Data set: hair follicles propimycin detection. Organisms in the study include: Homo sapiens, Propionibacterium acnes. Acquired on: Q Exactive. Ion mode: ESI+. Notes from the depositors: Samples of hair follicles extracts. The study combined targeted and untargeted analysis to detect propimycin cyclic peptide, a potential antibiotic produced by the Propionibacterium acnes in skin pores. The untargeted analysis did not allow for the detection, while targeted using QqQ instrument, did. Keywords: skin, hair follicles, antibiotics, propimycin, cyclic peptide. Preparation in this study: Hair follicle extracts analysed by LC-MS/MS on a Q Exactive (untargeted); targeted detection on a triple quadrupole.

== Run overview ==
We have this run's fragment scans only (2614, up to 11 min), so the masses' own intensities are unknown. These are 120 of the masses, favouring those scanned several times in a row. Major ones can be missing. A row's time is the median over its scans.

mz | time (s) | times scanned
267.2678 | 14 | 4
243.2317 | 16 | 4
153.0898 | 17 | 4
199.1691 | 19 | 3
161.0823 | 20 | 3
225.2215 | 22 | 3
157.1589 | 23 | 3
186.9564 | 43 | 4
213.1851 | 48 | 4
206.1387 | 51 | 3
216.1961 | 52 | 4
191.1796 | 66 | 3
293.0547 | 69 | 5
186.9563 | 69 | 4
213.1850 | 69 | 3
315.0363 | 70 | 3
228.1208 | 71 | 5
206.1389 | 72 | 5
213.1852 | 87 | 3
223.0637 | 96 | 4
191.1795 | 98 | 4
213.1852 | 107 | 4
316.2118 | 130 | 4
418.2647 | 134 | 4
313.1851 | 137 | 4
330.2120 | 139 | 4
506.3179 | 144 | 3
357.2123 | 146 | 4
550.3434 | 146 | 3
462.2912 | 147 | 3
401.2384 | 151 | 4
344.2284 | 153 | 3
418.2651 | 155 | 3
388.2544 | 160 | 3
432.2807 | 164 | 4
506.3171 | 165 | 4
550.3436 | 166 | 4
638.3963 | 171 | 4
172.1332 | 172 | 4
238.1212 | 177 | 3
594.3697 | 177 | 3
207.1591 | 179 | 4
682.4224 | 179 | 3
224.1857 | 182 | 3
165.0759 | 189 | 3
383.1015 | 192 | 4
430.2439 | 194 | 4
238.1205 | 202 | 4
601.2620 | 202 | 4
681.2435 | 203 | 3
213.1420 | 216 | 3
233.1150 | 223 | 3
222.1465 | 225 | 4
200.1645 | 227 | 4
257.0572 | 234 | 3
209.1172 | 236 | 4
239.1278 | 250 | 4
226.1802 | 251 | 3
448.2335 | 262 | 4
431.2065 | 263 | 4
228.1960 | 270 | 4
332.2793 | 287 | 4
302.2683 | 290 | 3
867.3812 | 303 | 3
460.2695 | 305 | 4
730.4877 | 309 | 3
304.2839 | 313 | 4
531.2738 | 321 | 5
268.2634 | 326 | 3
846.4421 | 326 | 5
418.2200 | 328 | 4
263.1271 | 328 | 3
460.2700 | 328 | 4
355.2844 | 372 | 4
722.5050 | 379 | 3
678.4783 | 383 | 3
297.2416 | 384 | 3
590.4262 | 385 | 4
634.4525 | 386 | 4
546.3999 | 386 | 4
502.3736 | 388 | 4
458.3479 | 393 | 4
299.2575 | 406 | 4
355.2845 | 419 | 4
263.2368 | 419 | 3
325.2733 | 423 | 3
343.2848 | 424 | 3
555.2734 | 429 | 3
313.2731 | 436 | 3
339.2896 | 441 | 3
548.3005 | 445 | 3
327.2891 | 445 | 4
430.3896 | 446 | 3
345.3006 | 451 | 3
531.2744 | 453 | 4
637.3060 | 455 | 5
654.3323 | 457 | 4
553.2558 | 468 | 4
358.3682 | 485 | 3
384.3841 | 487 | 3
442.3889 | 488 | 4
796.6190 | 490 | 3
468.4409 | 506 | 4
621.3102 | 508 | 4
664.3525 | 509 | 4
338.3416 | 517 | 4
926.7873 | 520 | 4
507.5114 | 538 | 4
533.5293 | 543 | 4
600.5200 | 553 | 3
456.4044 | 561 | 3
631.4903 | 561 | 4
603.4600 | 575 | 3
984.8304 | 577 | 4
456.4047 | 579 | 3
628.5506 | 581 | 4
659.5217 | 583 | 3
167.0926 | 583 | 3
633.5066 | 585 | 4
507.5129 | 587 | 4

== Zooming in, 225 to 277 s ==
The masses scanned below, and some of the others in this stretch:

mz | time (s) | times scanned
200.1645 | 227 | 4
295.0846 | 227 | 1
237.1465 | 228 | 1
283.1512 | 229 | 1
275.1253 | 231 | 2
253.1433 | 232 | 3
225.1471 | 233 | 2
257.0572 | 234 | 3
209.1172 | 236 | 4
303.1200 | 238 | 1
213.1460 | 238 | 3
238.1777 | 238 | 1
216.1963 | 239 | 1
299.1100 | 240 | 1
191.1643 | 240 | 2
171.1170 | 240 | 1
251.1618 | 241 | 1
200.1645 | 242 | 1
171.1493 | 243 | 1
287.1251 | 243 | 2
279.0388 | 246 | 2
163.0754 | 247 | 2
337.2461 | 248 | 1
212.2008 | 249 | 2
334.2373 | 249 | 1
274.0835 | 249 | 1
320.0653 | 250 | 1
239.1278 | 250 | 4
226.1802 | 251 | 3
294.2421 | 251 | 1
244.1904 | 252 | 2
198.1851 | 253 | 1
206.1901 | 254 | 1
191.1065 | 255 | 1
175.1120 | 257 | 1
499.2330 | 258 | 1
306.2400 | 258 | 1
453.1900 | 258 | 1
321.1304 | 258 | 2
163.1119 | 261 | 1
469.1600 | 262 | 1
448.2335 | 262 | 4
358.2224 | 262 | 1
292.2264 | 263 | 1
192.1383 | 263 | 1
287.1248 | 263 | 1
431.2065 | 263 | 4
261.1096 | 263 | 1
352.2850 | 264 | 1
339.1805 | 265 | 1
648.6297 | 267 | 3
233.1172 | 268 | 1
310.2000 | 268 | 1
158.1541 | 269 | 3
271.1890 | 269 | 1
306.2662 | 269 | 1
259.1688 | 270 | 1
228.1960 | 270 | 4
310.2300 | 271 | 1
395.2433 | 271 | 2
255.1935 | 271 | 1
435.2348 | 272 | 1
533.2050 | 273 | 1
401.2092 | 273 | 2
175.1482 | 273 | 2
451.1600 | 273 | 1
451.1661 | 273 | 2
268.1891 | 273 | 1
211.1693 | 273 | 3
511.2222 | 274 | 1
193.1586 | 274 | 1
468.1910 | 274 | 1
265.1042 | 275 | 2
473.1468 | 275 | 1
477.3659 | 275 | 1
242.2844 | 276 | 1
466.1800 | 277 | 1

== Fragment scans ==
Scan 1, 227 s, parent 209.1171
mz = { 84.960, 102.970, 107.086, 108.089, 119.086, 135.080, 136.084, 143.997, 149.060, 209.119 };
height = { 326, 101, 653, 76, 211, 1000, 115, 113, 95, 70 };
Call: Ion formula C12H17O3+; adduct and structure open.
Peaks: 107.086 C8H11+; 119.086 C9H11+ (C3H6O3 lost); 135.080 C9H11O+ (C3H6O2 lost); 149.060 C9H9O2+ (C3H8O lost); 209.119 C12H17O3+ (precursor)

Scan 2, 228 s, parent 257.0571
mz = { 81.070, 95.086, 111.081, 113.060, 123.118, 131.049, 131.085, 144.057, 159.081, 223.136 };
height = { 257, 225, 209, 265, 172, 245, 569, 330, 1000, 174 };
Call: Tentative composition C13H14KO3+.
Peaks: 81.070 C6H9+; 95.086 C7H11+; 111.081 C7H11O+; 113.060 C6H9O2+; 131.049 C9H7O+; 131.085 C10H11+; 144.057 C10H8O+•; 159.081 C11H11O+ (C2H3KO2 lost)

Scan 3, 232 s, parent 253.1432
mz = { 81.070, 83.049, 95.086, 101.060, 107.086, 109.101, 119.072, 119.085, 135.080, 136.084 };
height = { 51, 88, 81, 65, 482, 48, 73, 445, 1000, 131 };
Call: C14H21O4+; most likely C14H20O4 as [M+H]+. No structure assigned. Class: Benzene and substituted derivatives.
Possible structures for C14H20O4 [M+H]+ (probability): 26% Cc1ccc(C2OCC(CO)(CO)CO2)cc1C; 74% something else
Peaks: 81.070 C6H9+; 83.049 C5H7O+; 95.086 C7H11+; 101.060 C5H9O2+; 107.086 C8H11+; 109.101 C8H13+; 119.085 C9H11+; 135.080 C9H11O+

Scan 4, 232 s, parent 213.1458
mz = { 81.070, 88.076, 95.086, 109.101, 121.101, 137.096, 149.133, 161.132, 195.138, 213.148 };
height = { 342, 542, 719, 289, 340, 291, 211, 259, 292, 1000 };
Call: No confident formula. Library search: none.

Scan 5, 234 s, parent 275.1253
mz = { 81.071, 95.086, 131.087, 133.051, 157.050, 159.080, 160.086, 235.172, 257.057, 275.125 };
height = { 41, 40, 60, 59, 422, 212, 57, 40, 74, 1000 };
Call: Appears at about the same time as scan 3, and the two masses fit one molecule, C14H20O4, as [M+H]+ there and [M+Na]+ here. So this ion is probably C14H20NaO4+.
Peaks: 81.071 C6H9+; 95.086 C7H11+; 157.050 C7H9O4+; 159.080 C11H11O+; 275.125 C14H20NaO4+ (precursor)

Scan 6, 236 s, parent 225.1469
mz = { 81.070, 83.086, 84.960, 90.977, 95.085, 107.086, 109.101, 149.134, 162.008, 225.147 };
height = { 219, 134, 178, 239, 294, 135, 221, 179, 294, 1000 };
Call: By mass alone: 109.101 C8H13+, 107.086 C8H11+, 95.085 C7H11+, 83.086 C6H11+, 81.070 C6H9+. No confident formula. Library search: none.

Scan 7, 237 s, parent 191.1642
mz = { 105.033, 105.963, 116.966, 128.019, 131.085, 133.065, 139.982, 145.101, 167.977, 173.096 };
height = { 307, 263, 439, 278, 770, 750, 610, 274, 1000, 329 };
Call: Tentative composition C10H23O3+. This spectrum alone may not be enough to confirm it. Some main peaks are unassigned, so the spectrum may be mixed.

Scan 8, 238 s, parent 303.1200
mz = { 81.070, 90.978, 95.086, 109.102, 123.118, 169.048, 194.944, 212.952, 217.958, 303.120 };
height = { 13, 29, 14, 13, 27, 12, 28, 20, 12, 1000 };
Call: Tentative composition C15H20NaO5+. This scan alone may not settle the call.

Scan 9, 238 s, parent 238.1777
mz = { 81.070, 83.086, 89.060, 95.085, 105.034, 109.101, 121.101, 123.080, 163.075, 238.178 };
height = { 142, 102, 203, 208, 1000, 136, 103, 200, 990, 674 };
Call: Ion formula C12H25NNaO2+; adduct and structure open. This ion alone may not settle the call.

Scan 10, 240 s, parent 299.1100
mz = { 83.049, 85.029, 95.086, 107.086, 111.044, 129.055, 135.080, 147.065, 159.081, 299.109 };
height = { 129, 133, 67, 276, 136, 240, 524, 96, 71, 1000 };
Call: C12H20NaO7+; most likely C12H20O7 as [M+Na]+. No structure assigned.
Possible structures for C12H20O7 [M+Na]+ (probability): 49% 3R-[3R-(3R-Hydroxybutyryloxy)-butyryloxy)buteric acid, CC(O)CC(=O)OC(C)CC(=O)OC(C)CC(=O)O; 51% something else
Peaks: 83.049 C5H7O+; 85.029 C4H5O2+; 95.086 C7H11+; 107.086 C8H11+; 111.044 C6H7O2+; 129.055 C6H9O3+; 135.080 C9H11O+; 147.065 C6H11O4+; 159.081 C11H11O+; 299.109 C12H20NaO7+ (precursor)

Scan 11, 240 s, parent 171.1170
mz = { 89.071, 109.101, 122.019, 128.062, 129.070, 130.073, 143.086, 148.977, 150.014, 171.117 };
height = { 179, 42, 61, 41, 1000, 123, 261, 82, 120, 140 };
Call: Ion formula C13H15+; adduct and structure open.
Peaks: 129.070 C10H9+ (C3H6 lost); 143.086 C11H11+ (C2H4 lost); 171.117 C13H15+ (precursor)

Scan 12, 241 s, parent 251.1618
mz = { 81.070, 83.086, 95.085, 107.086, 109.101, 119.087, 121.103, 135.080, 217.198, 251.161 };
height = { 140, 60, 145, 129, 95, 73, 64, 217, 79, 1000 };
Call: Tentative composition C13H24NaO3+.
Peaks: 81.070 C6H9+; 83.086 C6H11+; 95.085 C7H11+; 107.086 C8H11+; 109.101 C8H13+; 135.080 C9H11O+; 251.161 C13H24NaO3+ (precursor)

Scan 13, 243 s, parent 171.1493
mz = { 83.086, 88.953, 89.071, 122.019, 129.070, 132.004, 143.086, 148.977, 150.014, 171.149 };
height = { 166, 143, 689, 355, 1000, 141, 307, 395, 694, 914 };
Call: Tentative composition C9H19N2O+. This spectrum alone may not be enough to confirm it. Some main peaks are unassigned, so the spectrum may be mixed.

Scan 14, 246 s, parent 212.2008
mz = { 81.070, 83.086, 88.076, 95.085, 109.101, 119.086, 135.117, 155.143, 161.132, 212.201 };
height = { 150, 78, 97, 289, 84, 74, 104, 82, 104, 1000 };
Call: Ion formula C13H26NO+; adduct and structure open.
Peaks: 81.070 C6H9+; 83.086 C6H11+; 88.076 C4H10NO+; 95.085 C7H11+; 109.101 C8H13+; 135.117 C10H15+; 155.143 C10H19O+ (C3H7N lost); 212.201 C13H26NO+ (precursor)

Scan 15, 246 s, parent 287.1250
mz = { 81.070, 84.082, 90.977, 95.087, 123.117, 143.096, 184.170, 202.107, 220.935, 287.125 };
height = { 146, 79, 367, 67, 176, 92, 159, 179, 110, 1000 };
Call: By mass alone: 81.070 C6H9+. No confident formula. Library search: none.

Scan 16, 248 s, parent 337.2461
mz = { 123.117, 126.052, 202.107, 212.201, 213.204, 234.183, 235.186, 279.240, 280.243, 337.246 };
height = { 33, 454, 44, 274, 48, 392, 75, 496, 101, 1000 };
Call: Likely 2-[3-(decanoylamino)propyl-dimethylazaniumyl]acetate, CCCCCCCCCC(=O)NCCC[N+](C)(C)CC(=O)[O-] (C17H34N2O3, [M+Na]+).
Possible structures for C17H34N2O3 [M+Na]+ (probability): 71% 2-[3-(decanoylamino)propyl-dimethylazaniumyl]acetate, CCCCCCCCCC(=O)NCCC[N+](C)(C)CC(=O)[O-]; 29% something else
Peaks: 126.052 C4H9NNaO2+; 212.201 C13H26NO+; 234.183 C13H25NNaO+; 279.240 C15H32N2NaO+ (C2H2O2 lost); 337.246 C17H34N2NaO3+ (precursor)

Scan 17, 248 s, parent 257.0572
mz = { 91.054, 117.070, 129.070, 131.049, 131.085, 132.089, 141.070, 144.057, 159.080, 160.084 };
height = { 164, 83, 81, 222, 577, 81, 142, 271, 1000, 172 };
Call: Tentative composition C11H14O5P+.
Peaks: 91.054 C7H7+; 117.070 C9H9+; 129.070 C10H9+; 131.049 C9H7O+; 131.085 C10H11+; 141.070 C11H9+; 144.057 C10H8O+•; 159.080 C11H11O+ (H3PO4 lost)

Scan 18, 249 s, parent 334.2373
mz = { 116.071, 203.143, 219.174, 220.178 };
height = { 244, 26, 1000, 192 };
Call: C20H32NO3+; most likely C20H31NO3 as [M+H]+. No structure assigned. Class: Carboxylic acids and derivatives.
Possible structures for C20H31NO3 [M+H]+ (probability): 22% CC(C)(C)c1cc(CN2CCCC2C(=O)O)cc(C(C)(C)C)c1O (in silico); 78% something else
Peaks: 116.071 C5H10NO2+; 219.174 C15H23O+

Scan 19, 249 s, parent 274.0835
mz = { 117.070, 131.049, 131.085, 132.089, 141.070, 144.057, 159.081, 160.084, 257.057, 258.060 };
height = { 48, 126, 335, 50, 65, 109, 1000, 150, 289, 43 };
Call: Tentative composition C11H17NO5P+.
Peaks: 117.070 C9H9+; 131.049 C9H7O+; 131.085 C10H11+; 141.070 C11H9+; 257.057 C11H14O5P+ (NH3 lost)

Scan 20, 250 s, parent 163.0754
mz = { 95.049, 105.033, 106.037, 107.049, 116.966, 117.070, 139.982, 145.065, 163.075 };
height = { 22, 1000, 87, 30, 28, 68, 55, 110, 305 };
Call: Ion formula C10H11O2+; adduct and structure open.
Peaks: 105.033 C7H5O+ (C3H6O lost); 117.070 C9H9+ (CH2O2 lost); 145.065 C10H9O+ (H2O lost); 163.075 C10H11O2+ (precursor)

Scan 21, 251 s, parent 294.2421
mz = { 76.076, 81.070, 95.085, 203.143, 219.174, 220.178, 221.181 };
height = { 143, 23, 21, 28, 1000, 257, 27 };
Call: C18H32NO2+; most likely C18H31NO2 as [M+H]+. No structure assigned. Class: Benzene and substituted derivatives.
Possible structures for C18H31NO2 [M+H]+ (probability): 48% 2,6-ditert-butyl-4-[(3-hydroxypropylamino)methyl]phenol, CC(C)(C)c1cc(CNCCCO)cc(C(C)(C)C)c1O; 10% CN(CCO)Cc1cc(C(C)(C)C)c(O)c(C(C)(C)C)c1; 4% CC(CO)NCc1cc(C(C)(C)C)c(O)c(C(C)(C)C)c1; 3% 2,6-ditert-butyl-4-[(2-hydroxypropylamino)methyl]phenol, CC(O)CNCc1cc(C(C)(C)C)c(O)c(C(C)(C)C)c1; 35% something else
Peaks: 76.076 C3H10NO+; 219.174 C15H23O+ (C3H9NO lost)

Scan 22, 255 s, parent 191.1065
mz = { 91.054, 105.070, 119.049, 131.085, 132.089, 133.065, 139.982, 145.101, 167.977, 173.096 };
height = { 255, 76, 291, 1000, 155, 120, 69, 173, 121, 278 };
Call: Ion formula C12H15O2+; adduct and structure open.
Peaks: 91.054 C7H7+; 105.070 C8H9+ (C4H6O2 lost); 119.049 C8H7O+ (C4H8O lost); 131.085 C10H11+ (C2H4O2 lost); 133.065 C9H9O+ (C3H6O lost); 145.101 C11H13+ (CH2O2 lost); 173.096 C12H13O+ (H2O lost)

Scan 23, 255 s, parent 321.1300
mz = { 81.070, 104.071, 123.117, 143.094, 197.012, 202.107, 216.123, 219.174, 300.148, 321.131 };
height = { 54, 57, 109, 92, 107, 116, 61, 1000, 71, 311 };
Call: Ion formula C15H22NaO6+; adduct and structure open. This ion alone may not settle the call. Some main peaks are unassigned, so the spectrum may be mixed.

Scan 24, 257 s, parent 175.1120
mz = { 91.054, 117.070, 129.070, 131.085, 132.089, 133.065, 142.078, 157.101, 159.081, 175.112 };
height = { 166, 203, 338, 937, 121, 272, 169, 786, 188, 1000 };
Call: Ion formula C12H15O+; adduct and structure open.
Peaks: 91.054 C7H7+ (C5H8O lost); 117.070 C9H9+ (C3H6O lost); 129.070 C10H9+ (C2H6O lost); 131.085 C10H11+ (C2H4O lost); 133.065 C9H9O+ (C3H6 lost); 142.078 C11H10+•; 157.101 C12H13+ (H2O lost); 159.081 C11H11O+ (CH4 lost); 175.112 C12H15O+ (precursor)

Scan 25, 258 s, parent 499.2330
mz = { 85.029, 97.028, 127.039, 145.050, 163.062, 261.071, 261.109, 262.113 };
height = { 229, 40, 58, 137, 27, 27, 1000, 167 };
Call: Tentative composition C26H36NaO8+.
Peaks: 85.029 C4H5O2+; 127.039 C6H7O3+; 145.050 C6H9O4+; 261.109 C13H18NaO4+

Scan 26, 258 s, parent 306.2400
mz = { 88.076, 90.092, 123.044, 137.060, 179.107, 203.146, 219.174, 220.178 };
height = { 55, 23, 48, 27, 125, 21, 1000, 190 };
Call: Tentative composition C19H32NO2+.
Peaks: 88.076 C4H10NO+; 123.044 C7H7O2+; 179.107 C11H15O2+; 219.174 C15H23O+ (C4H9NO lost)

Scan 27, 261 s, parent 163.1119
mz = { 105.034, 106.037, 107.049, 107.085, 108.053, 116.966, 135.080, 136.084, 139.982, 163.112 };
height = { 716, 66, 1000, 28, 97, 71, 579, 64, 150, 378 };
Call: Ion formula C11H15O+; adduct and structure open.
Possible structures for C11H16O2 [M+H-H2O]+ (probability): 18% 1-(4-ethoxyphenyl)propan-1-ol, CCOc1ccc(C(O)CC)cc1; 82% something else
Peaks: 105.034 C7H5O+ (C4H10 lost); 107.049 C7H7O+ (C4H8 lost); 135.080 C9H11O+ (C2H4 lost); 163.112 C11H15O+ (precursor)

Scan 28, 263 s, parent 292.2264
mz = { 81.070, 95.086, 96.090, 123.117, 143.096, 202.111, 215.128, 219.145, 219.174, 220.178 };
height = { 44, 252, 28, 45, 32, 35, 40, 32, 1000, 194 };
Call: Ion formula C18H30NO2+; adduct and structure open.
Peaks: 81.070 C6H9+; 95.086 C7H11+; 219.174 C15H23O+ (C3H7NO lost)

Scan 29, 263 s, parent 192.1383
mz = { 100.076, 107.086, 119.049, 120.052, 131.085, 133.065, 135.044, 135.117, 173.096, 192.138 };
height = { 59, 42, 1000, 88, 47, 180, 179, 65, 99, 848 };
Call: Ion formula C12H18NO+; adduct and structure open. Class: Benzene and substituted derivatives.
Peaks: 100.076 C5H10NO+ (C7H8 lost); 107.086 C8H11+ (C4H7NO lost); 119.049 C8H7O+ (C4H11N lost); 131.085 C10H11+ (C2H7NO lost); 133.065 C9H9O+ (C3H9N lost); 135.117 C10H15+ (C2H3NO lost); 192.138 C12H18NO+ (precursor)

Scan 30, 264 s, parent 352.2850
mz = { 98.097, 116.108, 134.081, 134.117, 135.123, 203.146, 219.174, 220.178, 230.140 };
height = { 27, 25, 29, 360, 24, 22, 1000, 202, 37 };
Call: Ion formula C21H38NO3+; adduct and structure open.
Possible structures for C21H37NO3 [M+H]+ (probability): 17% CC(O)CN(Cc1cc(C(C)(C)C)c(O)c(C(C)(C)C)c1)CC(C)O; 9% CC(C)(C)c1cc(CN(CCCO)CCCO)cc(C(C)(C)C)c1O; 5% CC(CO)N(Cc1cc(C(C)(C)C)c(O)c(C(C)(C)C)c1)C(C)CO; 69% something else
Peaks: 134.117 C6H16NO2+; 219.174 C15H23O+

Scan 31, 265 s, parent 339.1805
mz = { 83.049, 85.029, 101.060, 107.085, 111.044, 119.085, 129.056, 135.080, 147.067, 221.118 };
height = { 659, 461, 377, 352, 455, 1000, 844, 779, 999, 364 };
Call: By mass alone: 119.085 C9H11+, 111.044 C6H7O2+, 107.085 C8H11+, 101.060 C5H9O2+, 85.029 C4H5O2+, 83.049 C5H7O+. No confident formula. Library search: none.

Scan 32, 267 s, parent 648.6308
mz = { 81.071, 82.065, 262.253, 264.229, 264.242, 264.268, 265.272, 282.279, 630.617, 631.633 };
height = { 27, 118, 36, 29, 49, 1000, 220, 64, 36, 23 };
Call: The fragments point to ceramide: Cer 18:1;O2/24:1, C42H81NO3, [M+H]+.
Peaks: 82.065 C5H8N+; 264.268 C18H34N+; 282.279 C18H36NO+

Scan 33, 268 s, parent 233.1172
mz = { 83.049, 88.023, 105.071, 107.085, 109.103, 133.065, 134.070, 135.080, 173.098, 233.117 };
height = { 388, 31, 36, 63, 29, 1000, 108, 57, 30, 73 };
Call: Ion formula C14H17O3+; adduct and structure open.
Peaks: 83.049 C5H7O+; 107.085 C8H11+; 133.065 C9H9O+; 135.080 C9H11O+ (C5H6O2 lost); 233.117 C14H17O3+ (precursor)

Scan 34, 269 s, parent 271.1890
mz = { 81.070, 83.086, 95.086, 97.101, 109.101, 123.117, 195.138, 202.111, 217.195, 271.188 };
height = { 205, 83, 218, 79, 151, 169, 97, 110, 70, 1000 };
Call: By mass alone: 109.101 C8H13+, 97.101 C7H13+, 95.086 C7H11+, 83.086 C6H11+, 81.070 C6H9+. No confident formula. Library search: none.

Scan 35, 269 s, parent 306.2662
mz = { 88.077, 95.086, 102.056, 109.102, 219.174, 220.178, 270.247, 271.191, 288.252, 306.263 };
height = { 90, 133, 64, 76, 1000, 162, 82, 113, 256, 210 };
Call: By mass alone: 95.086 C7H11+, 88.077 C4H10NO+. No confident formula. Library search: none.

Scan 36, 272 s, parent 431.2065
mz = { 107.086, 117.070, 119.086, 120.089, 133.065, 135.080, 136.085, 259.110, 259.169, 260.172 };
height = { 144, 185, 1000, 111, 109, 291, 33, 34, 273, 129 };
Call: Tentative composition C24H31O7+.
Peaks: 107.086 C8H11+; 117.070 C9H9+; 119.086 C9H11+; 133.065 C9H9O+; 135.080 C9H11O+; 259.169 C17H23O2+

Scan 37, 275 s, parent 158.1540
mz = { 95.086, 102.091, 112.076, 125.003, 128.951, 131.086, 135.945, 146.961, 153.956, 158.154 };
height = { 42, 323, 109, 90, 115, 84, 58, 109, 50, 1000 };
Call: C9H20NO+; most likely C9H19NO as [M+H]+. No structure assigned.

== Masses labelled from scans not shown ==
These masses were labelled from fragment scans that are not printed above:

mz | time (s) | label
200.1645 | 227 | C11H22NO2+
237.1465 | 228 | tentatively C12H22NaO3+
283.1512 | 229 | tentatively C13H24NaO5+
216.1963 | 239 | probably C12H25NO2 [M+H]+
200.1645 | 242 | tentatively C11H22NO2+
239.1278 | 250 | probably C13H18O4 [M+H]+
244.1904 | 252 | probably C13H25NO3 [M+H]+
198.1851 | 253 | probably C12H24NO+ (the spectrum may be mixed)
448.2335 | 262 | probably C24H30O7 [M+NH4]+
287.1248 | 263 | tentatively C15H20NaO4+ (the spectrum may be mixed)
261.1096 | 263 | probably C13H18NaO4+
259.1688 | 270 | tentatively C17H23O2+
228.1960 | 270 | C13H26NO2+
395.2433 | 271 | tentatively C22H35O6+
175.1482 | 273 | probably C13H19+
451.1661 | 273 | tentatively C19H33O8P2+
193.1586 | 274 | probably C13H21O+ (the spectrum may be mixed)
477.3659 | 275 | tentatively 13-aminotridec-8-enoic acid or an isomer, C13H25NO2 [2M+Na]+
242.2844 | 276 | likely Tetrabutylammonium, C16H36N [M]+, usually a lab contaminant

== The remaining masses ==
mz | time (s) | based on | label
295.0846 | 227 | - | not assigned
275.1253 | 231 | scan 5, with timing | probably [M+Na]+ of the molecule that gives 253.1433 (C14H20O4)
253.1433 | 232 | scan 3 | probably C14H20O4 [M+H]+
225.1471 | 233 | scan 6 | not assigned
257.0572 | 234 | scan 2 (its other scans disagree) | tentatively C13H14KO3+
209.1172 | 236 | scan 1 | C12H17O3+
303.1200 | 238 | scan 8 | tentatively C15H20NaO5+
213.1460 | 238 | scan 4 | not assigned
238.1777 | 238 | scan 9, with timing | probably [M+Na]+ of the molecule that gives 216.1963 (C12H25NO2)
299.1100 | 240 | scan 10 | probably C12H20O7 [M+Na]+
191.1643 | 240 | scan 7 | tentatively C10H23O3+ (the spectrum may be mixed)
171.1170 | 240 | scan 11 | C13H15+
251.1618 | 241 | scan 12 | tentatively C13H24NaO3+
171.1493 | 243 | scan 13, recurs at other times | tentatively C9H19N2O+ (the spectrum may be mixed) (perhaps background, or a peak's tail)
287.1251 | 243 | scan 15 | not assigned
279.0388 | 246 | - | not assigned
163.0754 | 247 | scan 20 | C10H11O2+
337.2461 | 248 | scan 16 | likely 2-[3-(decanoylamino)propyl-dimethylazaniumyl]acetate, C17H34N2O3 [M+Na]+, usually a lab contaminant
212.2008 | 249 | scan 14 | C13H26NO+
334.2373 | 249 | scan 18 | probably C20H31NO3 [M+H]+
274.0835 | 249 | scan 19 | tentatively C11H17NO5P+
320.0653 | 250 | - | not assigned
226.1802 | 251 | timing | probably [M+H-H2O]+ of the molecule that gives 244.1904 (C13H25NO3)
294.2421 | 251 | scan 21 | probably C18H31NO2 [M+H]+
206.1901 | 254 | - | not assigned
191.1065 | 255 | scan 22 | C12H15O2+
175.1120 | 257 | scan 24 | C12H15O+
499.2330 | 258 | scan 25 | tentatively C26H36NaO8+
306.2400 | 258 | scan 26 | tentatively C19H32NO2+
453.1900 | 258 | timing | probably [M+Na]+ of the molecule that gives 448.2335 (C24H30O7)
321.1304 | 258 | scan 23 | probably C15H22NaO6+ (the spectrum may be mixed)
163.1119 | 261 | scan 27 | C11H15O+
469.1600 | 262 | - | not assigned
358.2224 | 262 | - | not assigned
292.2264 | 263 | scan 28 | C18H30NO2+
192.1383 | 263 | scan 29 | C12H18NO+
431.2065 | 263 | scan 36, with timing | probably [M+H]+ of the molecule that gives 448.2335 (C24H30O7)
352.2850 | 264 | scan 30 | C21H38NO3+
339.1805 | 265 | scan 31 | not assigned
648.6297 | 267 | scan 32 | Cer 18:1;O2/24:1, C42H81NO3 [M+H]+
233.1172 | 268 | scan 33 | C14H17O3+
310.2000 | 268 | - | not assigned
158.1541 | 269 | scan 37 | probably C9H19NO [M+H]+
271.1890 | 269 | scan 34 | not assigned
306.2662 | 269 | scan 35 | not assigned
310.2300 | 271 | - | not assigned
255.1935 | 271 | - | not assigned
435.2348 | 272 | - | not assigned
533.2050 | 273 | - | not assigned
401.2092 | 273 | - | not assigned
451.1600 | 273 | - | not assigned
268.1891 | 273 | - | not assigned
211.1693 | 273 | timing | probably [M+H-NH3]+ of the molecule that gives 477.3659 (tentatively 13-aminotridec-8-enoic acid or an isomer)
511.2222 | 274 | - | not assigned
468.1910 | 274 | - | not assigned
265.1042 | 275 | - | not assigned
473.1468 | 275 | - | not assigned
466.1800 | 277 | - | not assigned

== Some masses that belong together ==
- At 232 s, 2 masses probably come from one molecule, C14H20O4: 253.1433 [M+H]+ and 275.1253 [M+Na]+.
- At 239 s, 2 masses probably come from one molecule, C12H25NO2: 216.1963 [M+H]+ and 238.1777 [M+Na]+.
- At 252 s, 2 masses probably come from one molecule, C13H25NO3: 244.1904 [M+H]+ and 226.1802 [M+H-H2O]+.
- At 262 s, 3 masses probably come from one molecule, C24H30O7: 448.2335 [M+NH4]+, 431.2065 [M+H]+ and 453.1900 [M+Na]+.
- At 275 s, 2 masses probably come from one molecule, tentatively 13-aminotridec-8-enoic acid or an isomer (C13H25NO2): 477.3659 [2M+Na]+ and 211.1693 [M+H-NH3]+.